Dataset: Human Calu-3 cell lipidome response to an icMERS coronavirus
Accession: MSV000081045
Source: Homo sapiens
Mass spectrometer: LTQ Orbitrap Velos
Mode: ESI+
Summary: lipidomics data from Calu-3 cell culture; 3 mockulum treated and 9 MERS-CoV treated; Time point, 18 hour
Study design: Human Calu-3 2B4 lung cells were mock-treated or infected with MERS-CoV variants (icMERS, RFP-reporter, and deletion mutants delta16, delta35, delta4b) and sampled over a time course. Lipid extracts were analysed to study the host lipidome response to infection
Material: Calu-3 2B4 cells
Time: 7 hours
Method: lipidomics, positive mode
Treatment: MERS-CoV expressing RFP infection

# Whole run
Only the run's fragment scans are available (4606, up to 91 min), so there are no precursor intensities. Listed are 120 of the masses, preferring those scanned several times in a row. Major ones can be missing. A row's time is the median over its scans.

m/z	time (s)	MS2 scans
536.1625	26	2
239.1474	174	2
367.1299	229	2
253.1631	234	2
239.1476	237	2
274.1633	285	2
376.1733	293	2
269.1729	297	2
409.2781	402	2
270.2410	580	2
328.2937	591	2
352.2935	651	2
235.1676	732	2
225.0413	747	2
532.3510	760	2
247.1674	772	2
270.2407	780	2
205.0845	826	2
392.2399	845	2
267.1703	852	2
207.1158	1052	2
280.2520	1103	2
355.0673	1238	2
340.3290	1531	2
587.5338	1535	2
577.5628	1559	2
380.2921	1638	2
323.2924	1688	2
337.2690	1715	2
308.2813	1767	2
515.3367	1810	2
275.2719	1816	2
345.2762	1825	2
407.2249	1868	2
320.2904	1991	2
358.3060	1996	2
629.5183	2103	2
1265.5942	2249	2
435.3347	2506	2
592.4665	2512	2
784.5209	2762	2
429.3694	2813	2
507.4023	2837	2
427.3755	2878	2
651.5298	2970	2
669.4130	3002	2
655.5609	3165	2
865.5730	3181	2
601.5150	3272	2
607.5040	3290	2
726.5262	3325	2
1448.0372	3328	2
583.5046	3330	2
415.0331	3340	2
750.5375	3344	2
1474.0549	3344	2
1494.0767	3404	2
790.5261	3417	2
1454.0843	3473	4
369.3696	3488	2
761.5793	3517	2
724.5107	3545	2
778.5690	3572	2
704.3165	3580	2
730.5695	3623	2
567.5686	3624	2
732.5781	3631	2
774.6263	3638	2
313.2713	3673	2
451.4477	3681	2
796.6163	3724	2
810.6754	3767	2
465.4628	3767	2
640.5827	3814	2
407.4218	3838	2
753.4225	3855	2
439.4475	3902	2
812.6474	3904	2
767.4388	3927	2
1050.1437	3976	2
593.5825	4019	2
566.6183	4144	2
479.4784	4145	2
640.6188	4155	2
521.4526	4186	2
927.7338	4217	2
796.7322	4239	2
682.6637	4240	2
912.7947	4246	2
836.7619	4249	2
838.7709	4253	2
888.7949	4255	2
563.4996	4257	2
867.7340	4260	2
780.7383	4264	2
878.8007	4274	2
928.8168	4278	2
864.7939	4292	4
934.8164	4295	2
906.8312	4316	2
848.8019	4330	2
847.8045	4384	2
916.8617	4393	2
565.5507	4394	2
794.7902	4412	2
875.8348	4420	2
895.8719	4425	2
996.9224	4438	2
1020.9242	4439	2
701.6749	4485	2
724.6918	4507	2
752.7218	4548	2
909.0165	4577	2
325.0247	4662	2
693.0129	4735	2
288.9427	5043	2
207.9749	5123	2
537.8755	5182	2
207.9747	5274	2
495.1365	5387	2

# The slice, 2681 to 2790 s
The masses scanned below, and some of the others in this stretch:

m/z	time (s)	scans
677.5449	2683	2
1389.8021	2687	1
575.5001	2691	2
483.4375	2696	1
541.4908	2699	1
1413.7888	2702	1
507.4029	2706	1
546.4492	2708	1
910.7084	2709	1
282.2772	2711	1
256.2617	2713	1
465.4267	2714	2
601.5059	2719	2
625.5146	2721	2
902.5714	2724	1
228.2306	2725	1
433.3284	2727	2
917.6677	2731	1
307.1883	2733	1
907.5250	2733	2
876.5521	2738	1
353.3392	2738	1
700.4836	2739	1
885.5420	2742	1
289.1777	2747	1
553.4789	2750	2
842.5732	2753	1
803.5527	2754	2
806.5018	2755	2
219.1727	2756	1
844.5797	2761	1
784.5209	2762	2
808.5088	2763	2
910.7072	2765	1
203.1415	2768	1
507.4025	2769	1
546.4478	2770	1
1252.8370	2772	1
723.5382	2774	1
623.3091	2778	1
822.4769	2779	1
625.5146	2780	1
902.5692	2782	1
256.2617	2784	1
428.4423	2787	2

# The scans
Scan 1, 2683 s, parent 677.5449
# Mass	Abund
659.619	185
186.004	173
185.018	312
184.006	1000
Likely inorganic or metal-containing ion. A better scan would help confirm this. Estimated probability 0.78.

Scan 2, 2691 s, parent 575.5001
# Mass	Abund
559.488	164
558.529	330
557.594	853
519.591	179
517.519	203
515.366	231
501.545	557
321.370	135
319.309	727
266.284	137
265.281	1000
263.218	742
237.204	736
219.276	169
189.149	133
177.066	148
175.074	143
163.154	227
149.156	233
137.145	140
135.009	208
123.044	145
The ion is C37H67O4+. A better scan would help confirm this.

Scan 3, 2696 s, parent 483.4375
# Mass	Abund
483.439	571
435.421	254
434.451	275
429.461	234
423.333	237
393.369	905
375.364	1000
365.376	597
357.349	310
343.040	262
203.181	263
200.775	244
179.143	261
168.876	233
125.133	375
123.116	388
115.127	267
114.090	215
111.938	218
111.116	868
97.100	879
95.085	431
Ion formula probably C30H59O4+.

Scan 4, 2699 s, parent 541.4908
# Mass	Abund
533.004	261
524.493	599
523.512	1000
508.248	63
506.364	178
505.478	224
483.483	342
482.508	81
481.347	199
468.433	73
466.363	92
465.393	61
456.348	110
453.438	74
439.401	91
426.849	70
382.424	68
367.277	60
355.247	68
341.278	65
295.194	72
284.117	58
Ion formula probably C32H65N2O4+. A better scan would help confirm this.

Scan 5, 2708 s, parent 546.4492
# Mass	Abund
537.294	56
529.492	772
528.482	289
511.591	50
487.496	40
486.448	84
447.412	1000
Ion formula probably C34H60NO4+. A better scan would help confirm this. Some main peaks are unassigned, so the spectrum may be mixed.

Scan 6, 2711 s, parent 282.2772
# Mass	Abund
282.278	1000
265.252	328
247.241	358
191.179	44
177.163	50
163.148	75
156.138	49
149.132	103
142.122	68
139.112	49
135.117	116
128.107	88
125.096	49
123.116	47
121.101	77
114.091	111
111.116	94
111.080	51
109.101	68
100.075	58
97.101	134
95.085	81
Tentatively the lipid FA 18:1 amide (C18H35NO, [M+H]+). Estimated probability 0.61.
Fragment ions: 95.085 = C7H11+; 97.101 = C7H13+; 100.075 = C5H10NO+; 109.101 = C8H13+; 111.080 = C7H11O+; 111.116 = C8H15+; 114.091 = C6H12NO+; 121.101 = C9H13+; 123.116 = C9H15+; 125.096 = C8H13O+; 128.107 = C7H14NO+; 135.117 = C10H15+; 139.112 = C9H15O+; 142.122 = C8H16NO+; 149.132 = C11H17+; 156.138 = C9H18NO+; 247.241 = C18H31+; 265.252 = C18H33O+; 282.278 = C18H36NO+ precursor

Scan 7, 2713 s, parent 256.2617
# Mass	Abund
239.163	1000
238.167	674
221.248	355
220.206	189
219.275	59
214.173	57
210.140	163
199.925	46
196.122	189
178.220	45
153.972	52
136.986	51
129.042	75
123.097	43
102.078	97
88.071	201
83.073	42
Ion formula probably C16H34NO+. A better scan would help confirm this. Some main peaks are unassigned, so the spectrum may be mixed.

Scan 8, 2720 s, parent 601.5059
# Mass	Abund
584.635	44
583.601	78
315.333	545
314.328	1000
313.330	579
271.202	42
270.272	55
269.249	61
Ion formula probably C39H67O4+. The selected precursor is its M+2 isotope peak.

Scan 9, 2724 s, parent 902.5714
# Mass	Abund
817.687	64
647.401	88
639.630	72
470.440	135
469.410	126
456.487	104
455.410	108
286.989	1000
Ion formula probably C47H85NO13P+. Another ion of the same compound would help confirm this. Estimated probability 0.67.
Fragment ions: 455.410 = C31H53NO+•

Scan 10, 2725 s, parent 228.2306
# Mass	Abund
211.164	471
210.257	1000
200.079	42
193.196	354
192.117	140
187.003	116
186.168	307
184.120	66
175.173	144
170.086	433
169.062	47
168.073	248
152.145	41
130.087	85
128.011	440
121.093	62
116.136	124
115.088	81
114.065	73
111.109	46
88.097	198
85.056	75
Ion formula probably C14H30NO+. Some main peaks are unassigned, so the spectrum may be mixed.

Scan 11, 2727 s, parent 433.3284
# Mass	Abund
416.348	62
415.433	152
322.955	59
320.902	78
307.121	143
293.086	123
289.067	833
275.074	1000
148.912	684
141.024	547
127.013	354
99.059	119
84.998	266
Ion formula probably C27H45O4+. A better scan would help confirm this. Some main peaks are unassigned, so the spectrum may be mixed.

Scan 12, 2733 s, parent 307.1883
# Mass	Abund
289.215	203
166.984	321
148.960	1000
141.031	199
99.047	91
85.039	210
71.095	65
Ion formula probably C18H27O4+. Another ion of the same compound would help confirm this. Some main peaks are unassigned, so the spectrum may be mixed.

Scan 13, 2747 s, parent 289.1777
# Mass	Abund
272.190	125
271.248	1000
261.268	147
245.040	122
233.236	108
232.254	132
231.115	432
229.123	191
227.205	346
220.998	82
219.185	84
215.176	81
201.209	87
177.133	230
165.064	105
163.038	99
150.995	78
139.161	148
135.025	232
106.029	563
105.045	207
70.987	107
Ion formula probably C18H25O3+. A better scan would help confirm this. Some main peaks are unassigned, so the spectrum may be mixed.

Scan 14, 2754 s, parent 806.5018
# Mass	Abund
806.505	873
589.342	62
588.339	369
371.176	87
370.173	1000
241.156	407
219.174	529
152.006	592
Tentatively Irganox 3114, CC(C)(C)c1cc(Cn2c(=O)n(Cc3cc(C(C)(C)C)c(O)c(C(C)(C)C)c3)c(=O)n(Cc3cc(C(C)(C)C)c(O)c(C(C)(C)C)c3)c2=O)cc(C(C)(C)C)c1O (C48H69N3O6, [M+Na]+). Estimated probability 0.51. Class: Benzene and substituted derivatives.
Fragment ions: 152.006 = C3H3N3NaO3+; 219.174 = C15H23O+; 241.156 = C15H22NaO+; 370.173 = C18H25N3NaO4+; 806.505 = C48H69N3NaO6+ precursor
Possible structures for C48H69N3O6 [M+Na]+ (probability): Irganox 3114, CC(C)(C)c1cc(Cn2c(=O)n(Cc3cc(C(C)(C)C)c(O)c(C(C)(C)C)c3)c(=O)n(Cc3cc(C(C)(C)C)c(O)c(C(C)(C)C)c3)c2=O)cc(C(C)(C)C)c1O (0.51); other (0.49)

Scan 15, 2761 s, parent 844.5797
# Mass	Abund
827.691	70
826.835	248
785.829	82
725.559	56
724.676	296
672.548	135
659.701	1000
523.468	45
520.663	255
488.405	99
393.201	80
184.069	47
Ion formula probably C49H83NO8P+. Some main peaks are unassigned, so the spectrum may be mixed.

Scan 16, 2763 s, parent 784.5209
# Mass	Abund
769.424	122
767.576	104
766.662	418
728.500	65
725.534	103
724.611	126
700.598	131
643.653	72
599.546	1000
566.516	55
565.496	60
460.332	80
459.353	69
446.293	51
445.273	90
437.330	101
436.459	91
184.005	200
Ion formula probably C48H70N3O6+. Another ion of the same compound would help confirm this.

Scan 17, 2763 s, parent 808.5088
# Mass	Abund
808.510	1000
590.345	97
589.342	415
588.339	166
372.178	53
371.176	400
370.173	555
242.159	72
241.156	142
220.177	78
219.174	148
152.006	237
Ion formula probably C48H69N3NaO6+. The selected precursor is its M+2 isotope peak. Estimated probability 0.63.

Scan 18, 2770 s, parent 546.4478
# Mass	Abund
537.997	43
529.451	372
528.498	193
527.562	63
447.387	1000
Ion formula probably C34H60NO4+. A better scan would help confirm this.

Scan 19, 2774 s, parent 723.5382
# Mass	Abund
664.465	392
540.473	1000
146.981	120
Tentatively the lipid SM 34:2;O2 (C39H77N2O6P, [M+Na]+). Estimated probability 0.55.
Fragment ions: 146.981 = C2H5NaO4P+; 540.473 = C34H63NNaO2+; 664.465 = C36H68NNaO6P+

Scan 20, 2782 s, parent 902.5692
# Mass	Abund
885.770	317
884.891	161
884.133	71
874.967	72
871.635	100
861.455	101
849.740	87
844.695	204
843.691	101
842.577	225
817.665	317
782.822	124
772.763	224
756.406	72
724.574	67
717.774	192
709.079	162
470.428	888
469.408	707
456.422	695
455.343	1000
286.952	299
Ion formula probably C47H85NO13P+. Another ion of the same compound would help confirm this.

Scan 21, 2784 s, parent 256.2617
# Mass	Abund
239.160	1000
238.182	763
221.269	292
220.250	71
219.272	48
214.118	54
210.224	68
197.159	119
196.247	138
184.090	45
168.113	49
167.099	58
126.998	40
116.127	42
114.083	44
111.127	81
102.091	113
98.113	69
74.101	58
Ion formula probably C16H34NO+. Some main peaks are unassigned, so the spectrum may be mixed.

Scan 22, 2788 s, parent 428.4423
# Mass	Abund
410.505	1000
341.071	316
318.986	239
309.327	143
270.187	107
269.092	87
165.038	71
The ion is C27H58NO2+. A better scan would help confirm this.

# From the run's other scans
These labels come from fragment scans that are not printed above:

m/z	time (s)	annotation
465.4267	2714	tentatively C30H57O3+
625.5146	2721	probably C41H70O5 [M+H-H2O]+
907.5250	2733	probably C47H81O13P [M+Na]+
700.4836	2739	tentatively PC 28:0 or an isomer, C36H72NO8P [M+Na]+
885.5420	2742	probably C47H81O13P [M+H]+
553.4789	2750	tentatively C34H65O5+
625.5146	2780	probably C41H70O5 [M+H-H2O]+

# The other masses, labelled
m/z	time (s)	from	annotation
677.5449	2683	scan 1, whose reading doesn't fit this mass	unlabelled
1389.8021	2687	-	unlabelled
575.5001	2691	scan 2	probably C37H67O4+
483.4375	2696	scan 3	tentatively C30H59O4+
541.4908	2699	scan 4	tentatively C32H65N2O4+
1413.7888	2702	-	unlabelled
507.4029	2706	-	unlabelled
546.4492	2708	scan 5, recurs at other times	tentatively C34H60NO4+ (the spectrum may be mixed) (perhaps background, or a peak's tail)
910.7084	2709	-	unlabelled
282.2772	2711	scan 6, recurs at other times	tentatively FA 18:1 amide, C18H35NO [M+H]+, usually a lab contaminant (perhaps background, or a peak's tail)
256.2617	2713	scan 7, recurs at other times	tentatively C16H34NO+ (the spectrum may be mixed) (perhaps background, or a peak's tail)
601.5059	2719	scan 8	perhaps an isotope peak of C39H67O4+
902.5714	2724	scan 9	tentatively C47H85NO13P+
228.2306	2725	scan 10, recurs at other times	tentatively C14H30NO+ (the spectrum may be mixed) (perhaps background, or a peak's tail)
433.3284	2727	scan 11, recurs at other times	tentatively C27H45O4+ (the spectrum may be mixed) (perhaps background, or a peak's tail)
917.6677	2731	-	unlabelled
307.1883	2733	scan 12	tentatively C18H27O4+ (the spectrum may be mixed)
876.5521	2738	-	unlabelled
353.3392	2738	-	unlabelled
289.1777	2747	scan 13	tentatively C18H25O3+ (the spectrum may be mixed)
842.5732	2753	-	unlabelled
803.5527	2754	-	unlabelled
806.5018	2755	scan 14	tentatively Irganox 3114, C48H69N3O6 [M+Na]+, usually a lab contaminant
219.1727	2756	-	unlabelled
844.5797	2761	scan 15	tentatively C49H83NO8P+ (the spectrum may be mixed)
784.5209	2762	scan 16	tentatively C48H70N3O6+
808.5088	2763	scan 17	perhaps an isotope peak of C48H69N3NaO6+
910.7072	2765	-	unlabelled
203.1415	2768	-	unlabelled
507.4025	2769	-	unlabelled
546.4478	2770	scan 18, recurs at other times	tentatively C34H60NO4+ (perhaps background, or a peak's tail)
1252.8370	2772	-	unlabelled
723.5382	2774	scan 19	tentatively SM 34:2;O2, C39H77N2O6P [M+Na]+
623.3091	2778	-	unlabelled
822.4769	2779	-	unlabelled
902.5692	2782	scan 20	tentatively C47H85NO13P+
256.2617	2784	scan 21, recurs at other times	tentatively C16H34NO+ (the spectrum may be mixed) (perhaps background, or a peak's tail)
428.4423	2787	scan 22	probably C27H58NO2+